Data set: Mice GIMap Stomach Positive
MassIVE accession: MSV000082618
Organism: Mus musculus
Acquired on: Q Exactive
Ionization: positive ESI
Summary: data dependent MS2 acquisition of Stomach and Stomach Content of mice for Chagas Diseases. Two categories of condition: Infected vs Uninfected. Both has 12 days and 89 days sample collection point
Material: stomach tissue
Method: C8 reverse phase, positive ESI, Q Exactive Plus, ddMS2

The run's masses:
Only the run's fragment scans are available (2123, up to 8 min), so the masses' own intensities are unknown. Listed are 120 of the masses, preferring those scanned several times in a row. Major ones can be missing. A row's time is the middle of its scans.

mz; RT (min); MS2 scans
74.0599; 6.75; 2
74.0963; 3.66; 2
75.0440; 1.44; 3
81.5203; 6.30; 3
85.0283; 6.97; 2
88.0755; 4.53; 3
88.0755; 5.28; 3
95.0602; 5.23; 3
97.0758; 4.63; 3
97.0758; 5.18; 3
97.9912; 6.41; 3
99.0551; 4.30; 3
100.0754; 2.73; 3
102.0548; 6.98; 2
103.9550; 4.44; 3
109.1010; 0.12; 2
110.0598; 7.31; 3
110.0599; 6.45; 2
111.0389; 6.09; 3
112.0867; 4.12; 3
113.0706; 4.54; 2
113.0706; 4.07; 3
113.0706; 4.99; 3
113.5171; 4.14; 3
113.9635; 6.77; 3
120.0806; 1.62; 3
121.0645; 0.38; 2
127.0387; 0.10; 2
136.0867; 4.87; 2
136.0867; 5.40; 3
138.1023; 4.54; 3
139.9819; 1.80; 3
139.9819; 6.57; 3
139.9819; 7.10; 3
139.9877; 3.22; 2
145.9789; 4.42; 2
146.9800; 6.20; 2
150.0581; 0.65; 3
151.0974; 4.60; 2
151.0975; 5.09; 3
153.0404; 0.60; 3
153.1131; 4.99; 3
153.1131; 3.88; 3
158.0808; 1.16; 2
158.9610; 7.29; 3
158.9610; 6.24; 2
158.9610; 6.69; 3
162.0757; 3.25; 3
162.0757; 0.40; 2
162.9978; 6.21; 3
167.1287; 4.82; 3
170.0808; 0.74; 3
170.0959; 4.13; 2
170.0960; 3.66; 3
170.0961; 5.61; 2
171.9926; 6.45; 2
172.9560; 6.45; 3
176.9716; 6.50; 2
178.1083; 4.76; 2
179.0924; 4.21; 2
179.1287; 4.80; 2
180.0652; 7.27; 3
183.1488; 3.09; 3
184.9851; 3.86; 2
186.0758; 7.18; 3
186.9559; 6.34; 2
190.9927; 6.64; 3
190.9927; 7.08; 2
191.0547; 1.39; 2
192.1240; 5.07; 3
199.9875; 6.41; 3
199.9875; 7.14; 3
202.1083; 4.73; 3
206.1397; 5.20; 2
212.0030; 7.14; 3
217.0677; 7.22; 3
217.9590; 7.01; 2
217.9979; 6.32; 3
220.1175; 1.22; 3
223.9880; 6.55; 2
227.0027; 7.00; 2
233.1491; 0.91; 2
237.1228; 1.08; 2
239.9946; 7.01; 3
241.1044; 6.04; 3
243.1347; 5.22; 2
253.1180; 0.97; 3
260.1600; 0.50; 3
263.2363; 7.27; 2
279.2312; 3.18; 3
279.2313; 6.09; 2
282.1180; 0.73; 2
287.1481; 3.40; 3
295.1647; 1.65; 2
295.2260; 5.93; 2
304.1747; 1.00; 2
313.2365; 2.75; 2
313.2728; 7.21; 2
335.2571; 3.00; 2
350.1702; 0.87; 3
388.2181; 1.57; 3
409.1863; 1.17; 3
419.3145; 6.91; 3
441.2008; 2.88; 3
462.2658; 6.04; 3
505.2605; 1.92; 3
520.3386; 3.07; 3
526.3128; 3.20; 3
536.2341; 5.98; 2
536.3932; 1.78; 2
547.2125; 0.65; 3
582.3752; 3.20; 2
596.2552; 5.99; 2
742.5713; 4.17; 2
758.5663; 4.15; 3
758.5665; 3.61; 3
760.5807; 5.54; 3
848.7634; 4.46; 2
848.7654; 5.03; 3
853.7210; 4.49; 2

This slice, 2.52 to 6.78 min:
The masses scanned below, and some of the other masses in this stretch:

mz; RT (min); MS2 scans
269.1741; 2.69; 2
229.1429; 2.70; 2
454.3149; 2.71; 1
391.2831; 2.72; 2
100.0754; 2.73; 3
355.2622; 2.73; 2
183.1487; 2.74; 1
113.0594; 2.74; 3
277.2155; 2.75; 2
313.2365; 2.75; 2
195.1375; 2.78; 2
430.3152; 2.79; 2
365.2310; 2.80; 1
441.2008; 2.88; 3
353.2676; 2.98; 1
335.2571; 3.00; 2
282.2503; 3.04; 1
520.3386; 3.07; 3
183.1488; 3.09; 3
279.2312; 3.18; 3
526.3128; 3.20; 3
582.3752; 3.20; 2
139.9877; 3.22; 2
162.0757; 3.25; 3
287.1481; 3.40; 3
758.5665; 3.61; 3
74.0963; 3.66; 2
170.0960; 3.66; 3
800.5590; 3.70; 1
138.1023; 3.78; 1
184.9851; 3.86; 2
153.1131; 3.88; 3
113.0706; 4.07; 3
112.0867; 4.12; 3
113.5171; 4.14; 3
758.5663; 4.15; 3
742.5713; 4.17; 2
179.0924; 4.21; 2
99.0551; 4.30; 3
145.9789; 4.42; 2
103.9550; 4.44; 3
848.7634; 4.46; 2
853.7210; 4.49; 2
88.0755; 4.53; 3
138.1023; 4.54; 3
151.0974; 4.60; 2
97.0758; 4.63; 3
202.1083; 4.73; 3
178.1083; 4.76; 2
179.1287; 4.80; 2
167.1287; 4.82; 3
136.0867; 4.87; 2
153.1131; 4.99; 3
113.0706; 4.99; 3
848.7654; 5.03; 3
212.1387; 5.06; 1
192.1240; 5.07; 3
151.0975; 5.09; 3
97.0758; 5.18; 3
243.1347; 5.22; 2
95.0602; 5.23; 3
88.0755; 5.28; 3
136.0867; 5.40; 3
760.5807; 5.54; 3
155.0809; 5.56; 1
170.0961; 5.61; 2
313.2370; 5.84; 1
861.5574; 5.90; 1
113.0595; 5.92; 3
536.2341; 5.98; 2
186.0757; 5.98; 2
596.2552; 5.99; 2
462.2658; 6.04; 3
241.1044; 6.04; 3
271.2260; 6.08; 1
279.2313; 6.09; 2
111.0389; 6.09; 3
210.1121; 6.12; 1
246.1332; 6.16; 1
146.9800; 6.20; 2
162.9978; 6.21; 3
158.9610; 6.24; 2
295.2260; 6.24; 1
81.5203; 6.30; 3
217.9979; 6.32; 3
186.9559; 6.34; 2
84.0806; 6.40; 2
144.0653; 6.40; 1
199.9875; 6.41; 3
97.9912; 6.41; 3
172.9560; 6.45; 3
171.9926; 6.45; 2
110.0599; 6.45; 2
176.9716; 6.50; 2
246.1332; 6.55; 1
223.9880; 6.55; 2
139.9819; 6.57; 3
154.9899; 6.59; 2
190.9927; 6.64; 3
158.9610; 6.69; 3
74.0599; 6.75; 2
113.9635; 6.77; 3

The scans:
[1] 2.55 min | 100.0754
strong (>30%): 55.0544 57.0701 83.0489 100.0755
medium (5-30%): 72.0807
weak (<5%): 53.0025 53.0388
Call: The ion is C5H10NO+.
Peak assignments: 55.0544 C4H7+; 57.0701 C4H9+; 72.0807 C4H10N+; 83.0489 C5H7O+; 100.0755 C5H10NO+ precursor

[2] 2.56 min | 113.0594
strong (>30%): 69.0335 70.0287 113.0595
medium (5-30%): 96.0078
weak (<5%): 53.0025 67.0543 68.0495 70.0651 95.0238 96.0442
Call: The ion is C6H9O2+. Class: Carboxylic acids and derivatives.
Possible structures for C6H10O3 [M+H-H2O]+ (probability): (Hydroxyethyl)methacrylate, C=C(C)C(=O)OCCO: 31%; none of these: 69%
Peak assignments: 53.0025 C3HO+; 67.0543 C5H7+; 69.0335 C4H5O+; 113.0595 C6H9O2+ precursor

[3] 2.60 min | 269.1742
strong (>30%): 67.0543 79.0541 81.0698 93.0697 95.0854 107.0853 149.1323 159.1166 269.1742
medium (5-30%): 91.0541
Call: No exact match. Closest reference: MG 18:3 ([M+H]+ 353.2686), shifted by -84.0939 (-C6H12). Likely C15H24O4, observed as [M+H]+. Most simply C6H12 fewer (shorter chain), position undetermined. The formula is firmer than the structure.
Peak assignments: 67.0543 C5H7+; 79.0541 C6H7+; 81.0698 C6H9+; 91.0541 C7H7+; 93.0697 C7H9+; 95.0854 C7H11+; 107.0853 C8H11+; 149.1323 C11H17+; 159.1166 C12H15+; 269.1742 C15H25O4+ precursor

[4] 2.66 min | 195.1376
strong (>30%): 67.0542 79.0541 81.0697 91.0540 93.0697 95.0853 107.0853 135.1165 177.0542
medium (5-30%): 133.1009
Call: The ion is C12H19O2+.
Peak assignments: 67.0542 C5H7+; 79.0541 C6H7+; 81.0697 C6H9+; 91.0540 C7H7+; 93.0697 C7H9+; 95.0853 C7H11+; 107.0853 C8H11+; 133.1009 C10H13+; 135.1165 C10H15+

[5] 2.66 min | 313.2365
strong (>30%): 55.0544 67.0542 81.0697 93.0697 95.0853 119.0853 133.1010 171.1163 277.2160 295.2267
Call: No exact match. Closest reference: FA 18:1;O2 ([M+H]+ 315.2530), shifted by -2.0157 (-H2). That gives C18H32O4 ([M+H]+). Likely change: two fewer hydrogens (one more ring or double bond). The scaffold is a hypothesis.
Peak assignments: 55.0544 C4H7+; 67.0542 C5H7+; 81.0697 C6H9+; 93.0697 C7H9+; 95.0853 C7H11+; 119.0853 C9H11+; 133.1010 C10H13+; 171.1163 C13H15+; 277.2160 C18H29O2+

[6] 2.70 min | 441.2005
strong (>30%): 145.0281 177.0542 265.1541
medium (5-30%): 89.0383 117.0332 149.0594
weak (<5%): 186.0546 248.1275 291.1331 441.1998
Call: Level 3: C24H28N2O6 | [M+H]+ | Diferuloyl putrescine or isomer | C(=Cc1ccc(O)c(OC)c1)C(=O)NCCCCNC(=O)C=Cc1ccc(O)c(OC)c1. (Benzenoids > Phenols).
Peak assignments: 117.0332 C8H5O+; 145.0281 C9H5O2+; 149.0594 C9H9O2+; 177.0542 C10H9O3+; 248.1275 C14H18NO3+; 265.1541 C14H21N2O3+; 291.1331 C15H19N2O4+; 441.1998 C24H29N2O6+ precursor

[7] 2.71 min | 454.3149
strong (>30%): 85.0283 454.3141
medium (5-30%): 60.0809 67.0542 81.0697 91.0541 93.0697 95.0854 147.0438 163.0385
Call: acylcarnitine; CAR 18:3;O2; C25H43NO6; [M+H]+.
Peak assignments: 60.0809 C3H10N+; 67.0542 C5H7+; 81.0697 C6H9+; 85.0283 C4H5O2+; 91.0541 C7H7+; 93.0697 C7H9+; 95.0854 C7H11+; 147.0438 C9H7O2+; 163.0385 C9H7O3+; 454.3141 C25H44NO6+ precursor

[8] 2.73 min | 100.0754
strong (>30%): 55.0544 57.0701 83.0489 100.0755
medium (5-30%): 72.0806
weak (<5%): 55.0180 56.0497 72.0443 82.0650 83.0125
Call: The ion is C5H10NO+.
Peak assignments: 55.0180 C3H3O+; 55.0544 C4H7+; 56.0497 C3H6N+; 57.0701 C4H9+; 72.0443 C3H6NO+; 72.0806 C4H10N+; 82.0650 C5H8N+; 83.0489 C5H7O+; 100.0755 C5H10NO+ precursor

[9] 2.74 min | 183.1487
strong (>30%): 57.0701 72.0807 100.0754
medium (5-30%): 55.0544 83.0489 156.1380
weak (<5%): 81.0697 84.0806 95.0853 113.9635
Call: The ion is C10H19N2O+.
Peak assignments: 55.0544 C4H7+; 57.0701 C4H9+; 72.0807 C4H10N+; 83.0489 C5H7O+; 100.0754 C5H10NO+; 156.1380 C9H18NO+

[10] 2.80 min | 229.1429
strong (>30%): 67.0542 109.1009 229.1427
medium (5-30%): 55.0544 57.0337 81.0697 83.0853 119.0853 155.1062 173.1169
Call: C12H21O4+; most likely C12H20O4 as [M+H]+. No structure assigned.
Peak assignments: 55.0544 C4H7+; 57.0337 C3H5O+; 67.0542 C5H7+; 81.0697 C6H9+; 83.0853 C6H11+; 109.1009 C8H13+; 119.0853 C9H11+; 155.1062 C9H15O2+; 173.1169 C9H17O3+; 229.1427 C12H21O4+ precursor

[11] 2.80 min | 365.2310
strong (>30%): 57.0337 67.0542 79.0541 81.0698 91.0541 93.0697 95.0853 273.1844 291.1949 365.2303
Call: The ion is C21H33O5+.
Peak assignments: 57.0337 C3H5O+; 67.0542 C5H7+; 79.0541 C6H7+; 81.0698 C6H9+; 91.0541 C7H7+; 93.0697 C7H9+; 95.0853 C7H11+; 273.1844 C18H25O2+; 291.1949 C18H27O3+; 365.2303 C21H33O5+ precursor

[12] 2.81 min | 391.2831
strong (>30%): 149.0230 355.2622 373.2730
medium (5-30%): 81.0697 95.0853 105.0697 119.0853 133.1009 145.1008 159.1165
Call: The ion is C24H39O4+. Class: Steroids and steroid derivatives.
Peak assignments: 81.0697 C6H9+; 95.0853 C7H11+; 105.0697 C8H9+; 119.0853 C9H11+; 133.1009 C10H13+; 145.1008 C11H13+; 149.0230 C8H5O3+; 159.1165 C12H15+; 355.2622 C24H35O2+; 373.2730 C24H37O3+

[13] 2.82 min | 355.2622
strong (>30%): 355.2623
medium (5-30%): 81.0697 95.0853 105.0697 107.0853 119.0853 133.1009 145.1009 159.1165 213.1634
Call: The ion is C24H35O2+. Class: Steroids and steroid derivatives.
Peak assignments: 81.0697 C6H9+; 95.0853 C7H11+; 105.0697 C8H9+; 107.0853 C8H11+; 119.0853 C9H11+; 133.1009 C10H13+; 145.1009 C11H13+; 159.1165 C12H15+; 213.1634 C16H21+; 355.2623 C24H35O2+ precursor

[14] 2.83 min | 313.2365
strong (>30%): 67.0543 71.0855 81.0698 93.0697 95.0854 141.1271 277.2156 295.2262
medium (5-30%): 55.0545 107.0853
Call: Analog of FA 18:2;O; mass difference +15.9949, +O. So [M+H]+ of C18H32O4. Most simply an extra oxygen (hydroxylated or oxidized form), position undetermined. The link is tentative.
Peak assignments: 55.0545 C4H7+; 67.0543 C5H7+; 71.0855 C5H11+; 81.0698 C6H9+; 93.0697 C7H9+; 95.0854 C7H11+; 107.0853 C8H11+; 277.2156 C18H29O2+; 295.2262 C18H31O3+

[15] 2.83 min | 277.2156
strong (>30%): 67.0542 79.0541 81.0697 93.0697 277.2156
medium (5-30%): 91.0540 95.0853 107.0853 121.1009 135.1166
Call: Comes out with scan 5, and together they fit one molecule, C18H32O4, as [M+H]+ there and [M+H-2H2O]+ here. So this ion is probably C18H29O2+.
Peak assignments: 67.0542 C5H7+; 79.0541 C6H7+; 81.0697 C6H9+; 91.0540 C7H7+; 93.0697 C7H9+; 95.0853 C7H11+; 107.0853 C8H11+; 121.1009 C9H13+; 135.1166 C10H15+; 277.2156 C18H29O2+ precursor

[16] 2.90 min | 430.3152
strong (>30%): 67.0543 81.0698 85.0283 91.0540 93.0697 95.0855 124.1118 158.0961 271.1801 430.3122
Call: acylcarnitine; CAR 16:1;O2; C23H43NO6; [M+H]+.
Peak assignments: 67.0543 C5H7+; 81.0698 C6H9+; 85.0283 C4H5O2+; 91.0540 C7H7+; 93.0697 C7H9+; 95.0855 C7H11+; 124.1118 C8H14N+; 158.0961 C11H12N+; 430.3122 C23H44NO6+ precursor

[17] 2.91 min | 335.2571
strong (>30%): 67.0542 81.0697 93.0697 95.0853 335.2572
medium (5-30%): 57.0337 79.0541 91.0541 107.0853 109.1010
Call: The ion is C21H35O3+.
Peak assignments: 57.0337 C3H5O+; 67.0542 C5H7+; 79.0541 C6H7+; 81.0697 C6H9+; 91.0541 C7H7+; 93.0697 C7H9+; 95.0853 C7H11+; 107.0853 C8H11+; 109.1010 C8H13+; 335.2572 C21H35O3+ precursor

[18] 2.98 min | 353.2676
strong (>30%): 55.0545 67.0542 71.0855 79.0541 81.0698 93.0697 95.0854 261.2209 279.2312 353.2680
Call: Tentatively the lipid MG 18:3 (C21H36O4, [M+H]+).
Peak assignments: 55.0545 C4H7+; 67.0542 C5H7+; 71.0855 C5H11+; 79.0541 C6H7+; 81.0698 C6H9+; 93.0697 C7H9+; 95.0854 C7H11+; 261.2209 C18H29O+; 279.2312 C18H31O2+; 353.2680 C21H37O4+ precursor

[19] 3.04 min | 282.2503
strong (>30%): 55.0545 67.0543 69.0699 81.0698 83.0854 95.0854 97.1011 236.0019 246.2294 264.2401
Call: The ion is C18H33O2+. The selected precursor is its M+1 isotope peak.

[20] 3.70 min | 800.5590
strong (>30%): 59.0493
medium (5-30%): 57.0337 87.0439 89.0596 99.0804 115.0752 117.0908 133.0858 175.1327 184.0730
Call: By mass alone: 133.0858 C6H13O3+, 117.0908 C6H13O2+, 115.0752 C6H11O2+, 99.0804 C6H11O+, 89.0596 C4H9O2+, 87.0439 C4H7O2+, 59.0493 C3H7O+, 57.0337 C3H5O+.

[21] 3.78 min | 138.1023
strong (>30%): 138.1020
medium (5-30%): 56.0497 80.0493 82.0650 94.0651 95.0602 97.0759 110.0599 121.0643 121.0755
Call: The ion is C7H12N3+.
Peak assignments: 56.0497 C3H6N+; 80.0493 C5H6N+; 82.0650 C5H8N+; 94.0651 C6H8N+; 95.0602 C5H7N2+; 97.0759 C5H9N2+; 121.0755 C7H9N2+; 138.1020 C7H12N3+ precursor

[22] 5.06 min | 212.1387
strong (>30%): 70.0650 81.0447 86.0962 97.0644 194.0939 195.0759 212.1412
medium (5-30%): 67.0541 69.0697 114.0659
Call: C10H18N3O2+; most likely C10H17N3O2 as [M+H]+. No structure assigned.
Possible structures for C10H17N3O2 [M+H]+ (probability): 2-(1H-imidazol-5-ylmethylamino)-4-methylpentanoic acid, CC(C)CC(NCc1cnc[nH]1)C(=O)O: 13%; CCC(C)C(NCc1cnc[nH]1)C(=O)O (in silico): 11%; none of these: 76%
Peak assignments: 67.0541 C5H7+; 69.0697 C5H9+; 70.0650 C4H8N+; 81.0447 C4H5N2+; 86.0962 C5H12N+; 97.0644 C6H9O+; 114.0659 C4H8N3O+; 212.1412 C10H18N3O2+ precursor

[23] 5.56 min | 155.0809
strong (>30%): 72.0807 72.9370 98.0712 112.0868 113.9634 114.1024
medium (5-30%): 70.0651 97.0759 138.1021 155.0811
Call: The ion is C7H11N2O2+.

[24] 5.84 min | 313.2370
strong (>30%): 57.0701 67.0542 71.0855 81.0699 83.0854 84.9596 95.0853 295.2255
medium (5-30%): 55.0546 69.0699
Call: The ion is C18H33O4+.
Peak assignments: 55.0546 C4H7+; 57.0701 C4H9+; 67.0542 C5H7+; 69.0699 C5H9+; 71.0855 C5H11+; 81.0699 C6H9+; 83.0854 C6H11+; 95.0853 C7H11+; 295.2255 C18H31O3+

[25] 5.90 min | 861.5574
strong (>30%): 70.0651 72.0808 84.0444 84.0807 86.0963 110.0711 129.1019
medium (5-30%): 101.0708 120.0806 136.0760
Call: By mass alone: 129.1019 C6H13N2O+, 120.0806 C8H10N+, 110.0711 C5H8N3+, 101.0708 C4H9N2O+, 86.0963 C5H12N+, 84.0807 C5H10N+, 84.0444 C4H6NO+, 72.0808 C4H10N+, 70.0651 C4H8N+. Often a marker: 120.0806 (phenylalanine immonium), 110.0711 (histidine immonium), 86.0963 (leucine or isoleucine immonium); isomers are possible.

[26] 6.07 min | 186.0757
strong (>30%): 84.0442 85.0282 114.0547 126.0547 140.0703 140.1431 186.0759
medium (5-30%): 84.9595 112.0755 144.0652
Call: The ion is C8H12NO4+.
Peak assignments: 84.0442 C4H6NO+; 85.0282 C4H5O2+; 112.0755 C6H10NO+; 114.0547 C5H8NO2+; 126.0547 C6H8NO2+; 140.0703 C7H10NO2+; 144.0652 C6H10NO3+; 186.0759 C8H12NO4+ precursor

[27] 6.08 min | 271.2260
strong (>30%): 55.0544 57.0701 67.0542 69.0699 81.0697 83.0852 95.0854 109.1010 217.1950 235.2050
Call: The ion is C16H31O3+.
Peak assignments: 55.0544 C4H7+; 57.0701 C4H9+; 67.0542 C5H7+; 69.0699 C5H9+; 81.0697 C6H9+; 83.0852 C6H11+; 95.0854 C7H11+; 109.1010 C8H13+; 217.1950 C16H25+; 235.2050 C16H27O+

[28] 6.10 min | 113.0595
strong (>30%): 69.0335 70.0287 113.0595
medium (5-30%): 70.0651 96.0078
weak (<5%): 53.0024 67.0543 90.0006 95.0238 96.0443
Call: The ion is C6H9O2+. Class: Carboxylic acids and derivatives.
Possible structures for C6H10O3 [M+H-H2O]+ (probability): (Hydroxyethyl)methacrylate, C=C(C)C(=O)OCCO: 49%; none of these: 51%
Peak assignments: 53.0024 C3HO+; 69.0335 C4H5O+; 113.0595 C6H9O2+ precursor

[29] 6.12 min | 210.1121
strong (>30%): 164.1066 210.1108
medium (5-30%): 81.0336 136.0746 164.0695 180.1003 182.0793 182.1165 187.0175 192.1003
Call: The ion is C11H16NO3+.
Peak assignments: 81.0336 C5H5O+; 136.0746 C8H10NO+; 164.0695 C9H10NO2+; 164.1066 C10H14NO+; 182.1165 C10H16NO2+; 210.1108 C11H16NO3+ precursor

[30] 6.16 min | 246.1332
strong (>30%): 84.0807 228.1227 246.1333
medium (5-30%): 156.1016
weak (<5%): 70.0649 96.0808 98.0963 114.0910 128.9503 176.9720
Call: The ion is C11H20NO5+.
Peak assignments: 70.0649 C4H8N+; 84.0807 C5H10N+; 96.0808 C6H10N+; 98.0963 C6H12N+; 114.0910 C6H12NO+; 156.1016 C8H14NO2+; 228.1227 C11H18NO4+; 246.1333 C11H20NO5+ precursor

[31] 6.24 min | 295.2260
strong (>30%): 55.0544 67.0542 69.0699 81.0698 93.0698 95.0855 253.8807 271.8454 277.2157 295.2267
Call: Tentative: FA 18:3;O (C18H30O3, [M+H]+). Belongs to fatty acid.
Peak assignments: 55.0544 C4H7+; 67.0542 C5H7+; 69.0699 C5H9+; 81.0698 C6H9+; 93.0698 C7H9+; 95.0855 C7H11+; 277.2157 C18H29O2+; 295.2267 C18H31O3+ precursor

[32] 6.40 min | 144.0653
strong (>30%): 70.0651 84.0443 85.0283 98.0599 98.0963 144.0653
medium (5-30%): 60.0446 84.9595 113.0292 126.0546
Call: The ion is C6H10NO3+. Possibly formed in the source.
Peak assignments: 60.0446 C2H6NO+; 70.0651 C4H8N+; 84.0443 C4H6NO+; 85.0283 C4H5O2+; 98.0599 C5H8NO+; 126.0546 C6H8NO2+; 144.0653 C6H10NO3+ precursor

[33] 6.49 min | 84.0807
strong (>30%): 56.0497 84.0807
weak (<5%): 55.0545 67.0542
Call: The ion is C5H10N+.
Peak assignments: 55.0545 C4H7+; 56.0497 C3H6N+; 67.0542 C5H7+; 84.0807 C5H10N+ precursor

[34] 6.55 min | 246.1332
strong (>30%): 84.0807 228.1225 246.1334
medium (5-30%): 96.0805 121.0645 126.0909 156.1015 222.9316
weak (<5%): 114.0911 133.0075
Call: The ion is C11H20NO5+.
Peak assignments: 84.0807 C5H10N+; 96.0805 C6H10N+; 114.0911 C6H12NO+; 121.0645 C8H9O+; 126.0909 C7H12NO+; 156.1015 C8H14NO2+; 228.1225 C11H18NO4+; 246.1334 C11H20NO5+ precursor

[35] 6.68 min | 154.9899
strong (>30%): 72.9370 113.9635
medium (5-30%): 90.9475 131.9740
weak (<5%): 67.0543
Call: Reads as inorganic or metal-containing ion.

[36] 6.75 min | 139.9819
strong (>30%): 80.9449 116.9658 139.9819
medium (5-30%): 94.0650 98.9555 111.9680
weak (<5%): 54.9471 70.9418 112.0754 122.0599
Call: Reads as inorganic or metal-containing ion.

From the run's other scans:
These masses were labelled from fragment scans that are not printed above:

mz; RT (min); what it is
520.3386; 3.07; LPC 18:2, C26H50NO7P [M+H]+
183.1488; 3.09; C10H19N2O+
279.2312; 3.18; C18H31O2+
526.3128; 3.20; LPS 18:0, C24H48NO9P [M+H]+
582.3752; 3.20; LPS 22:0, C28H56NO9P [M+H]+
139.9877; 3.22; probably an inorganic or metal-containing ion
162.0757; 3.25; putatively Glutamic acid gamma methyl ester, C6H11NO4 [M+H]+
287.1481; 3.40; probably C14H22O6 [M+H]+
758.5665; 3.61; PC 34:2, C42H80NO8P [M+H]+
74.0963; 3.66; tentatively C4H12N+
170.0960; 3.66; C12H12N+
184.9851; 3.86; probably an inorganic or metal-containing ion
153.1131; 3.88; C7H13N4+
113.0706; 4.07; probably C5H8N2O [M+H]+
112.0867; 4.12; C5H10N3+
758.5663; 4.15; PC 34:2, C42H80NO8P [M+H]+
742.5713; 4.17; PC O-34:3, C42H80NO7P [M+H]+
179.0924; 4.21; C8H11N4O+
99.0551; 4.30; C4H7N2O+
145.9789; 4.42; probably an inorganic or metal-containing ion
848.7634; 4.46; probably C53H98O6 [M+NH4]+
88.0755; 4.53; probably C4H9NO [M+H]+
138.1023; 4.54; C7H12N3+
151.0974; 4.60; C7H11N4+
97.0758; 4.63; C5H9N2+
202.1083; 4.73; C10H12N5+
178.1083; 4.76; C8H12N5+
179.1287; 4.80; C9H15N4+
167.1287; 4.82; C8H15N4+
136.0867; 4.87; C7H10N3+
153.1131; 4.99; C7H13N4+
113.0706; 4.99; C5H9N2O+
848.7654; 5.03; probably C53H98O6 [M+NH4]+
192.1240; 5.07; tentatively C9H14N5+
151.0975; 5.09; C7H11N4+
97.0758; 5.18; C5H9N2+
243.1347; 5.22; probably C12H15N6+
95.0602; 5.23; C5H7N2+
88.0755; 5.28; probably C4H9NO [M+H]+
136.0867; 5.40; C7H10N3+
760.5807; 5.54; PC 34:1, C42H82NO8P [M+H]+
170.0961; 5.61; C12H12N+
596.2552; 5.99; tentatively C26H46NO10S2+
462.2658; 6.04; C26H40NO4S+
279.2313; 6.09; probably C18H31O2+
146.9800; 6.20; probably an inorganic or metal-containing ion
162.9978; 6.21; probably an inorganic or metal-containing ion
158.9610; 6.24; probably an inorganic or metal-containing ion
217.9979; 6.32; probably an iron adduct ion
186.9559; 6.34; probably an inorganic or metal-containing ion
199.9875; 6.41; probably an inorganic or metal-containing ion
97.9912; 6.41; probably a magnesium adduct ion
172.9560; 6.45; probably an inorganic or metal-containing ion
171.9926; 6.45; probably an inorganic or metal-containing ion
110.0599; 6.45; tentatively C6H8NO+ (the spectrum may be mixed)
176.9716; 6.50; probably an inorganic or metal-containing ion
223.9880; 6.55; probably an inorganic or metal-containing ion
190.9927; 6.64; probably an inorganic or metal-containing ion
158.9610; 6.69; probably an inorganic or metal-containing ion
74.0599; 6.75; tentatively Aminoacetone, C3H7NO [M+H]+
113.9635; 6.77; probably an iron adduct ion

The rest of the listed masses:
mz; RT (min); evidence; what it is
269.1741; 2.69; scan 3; probably C15H24O4 [M+H]+
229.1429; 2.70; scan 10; probably C12H20O4 [M+H]+
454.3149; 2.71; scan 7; CAR 18:3;O2, C25H43NO6 [M+H]+
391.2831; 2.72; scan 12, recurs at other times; C24H39O4+ (perhaps background, or a peak's tail)
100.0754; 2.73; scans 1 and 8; C5H10NO+
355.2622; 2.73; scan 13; C24H35O2+
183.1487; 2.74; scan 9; C10H19N2O+
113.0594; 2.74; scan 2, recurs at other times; C6H9O2+ (perhaps background, or a peak's tail)
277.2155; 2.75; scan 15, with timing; probably [M+H-2H2O]+ of the molecule that gives 313.2365 (C18H32O4)
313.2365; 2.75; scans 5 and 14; probably C18H32O4 [M+H]+
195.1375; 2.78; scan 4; C12H19O2+
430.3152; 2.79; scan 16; CAR 16:1;O2, C23H43NO6 [M+H]+
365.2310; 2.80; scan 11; C21H33O5+
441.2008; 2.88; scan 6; tentatively Diferuloyl putrescine or an isomer, C24H28N2O6 [M+H]+
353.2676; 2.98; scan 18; tentatively MG 18:3, C21H36O4 [M+H]+
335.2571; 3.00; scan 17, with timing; probably [M+H-H2O]+ of the molecule that gives 353.2676 (tentatively MG 18:3)
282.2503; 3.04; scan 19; perhaps an isotope peak of C18H33O2+
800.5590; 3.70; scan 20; unlabelled
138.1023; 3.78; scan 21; C7H12N3+
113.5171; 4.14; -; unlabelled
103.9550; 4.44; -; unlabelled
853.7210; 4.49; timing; probably [M+Na]+ of the molecule that gives 848.7634 (C53H98O6)
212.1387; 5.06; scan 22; probably C10H17N3O2 [M+H]+
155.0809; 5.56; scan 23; probably C7H11N2O2+
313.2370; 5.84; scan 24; C18H33O4+
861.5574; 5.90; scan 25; unlabelled
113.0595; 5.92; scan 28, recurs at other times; C6H9O2+ (perhaps background, or a peak's tail)
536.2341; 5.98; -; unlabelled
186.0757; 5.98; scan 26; C8H12NO4+
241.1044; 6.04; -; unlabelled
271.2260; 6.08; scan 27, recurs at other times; C16H31O3+ (perhaps background, or a peak's tail)
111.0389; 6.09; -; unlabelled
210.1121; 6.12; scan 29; C11H16NO3+
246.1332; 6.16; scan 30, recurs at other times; C11H20NO5+ (perhaps background, or a peak's tail)
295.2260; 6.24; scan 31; tentatively FA 18:3;O or an isomer, C18H30O3 [M+H]+
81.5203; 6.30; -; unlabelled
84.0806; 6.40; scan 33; C5H10N+
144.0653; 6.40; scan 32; C6H10NO3+
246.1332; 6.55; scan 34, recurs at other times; C11H20NO5+ (perhaps background, or a peak's tail)
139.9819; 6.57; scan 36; probably an inorganic or metal-containing ion
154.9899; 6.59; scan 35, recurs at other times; probably an inorganic or metal-containing ion (perhaps background, or a peak's tail)

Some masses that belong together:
- At 2.75 min, 2 masses probably come from one molecule, C18H32O4: 313.2365 [M+H]+ and 277.2155 [M+H-2H2O]+.
- At 2.98 min, 2 masses probably come from one molecule, tentatively MG 18:3 (C21H36O4): 353.2676 [M+H]+ and 335.2571 [M+H-H2O]+.
- At 4.46 min, 2 masses probably come from one molecule, C53H98O6: 848.7634 [M+NH4]+ and 853.7210 [M+Na]+.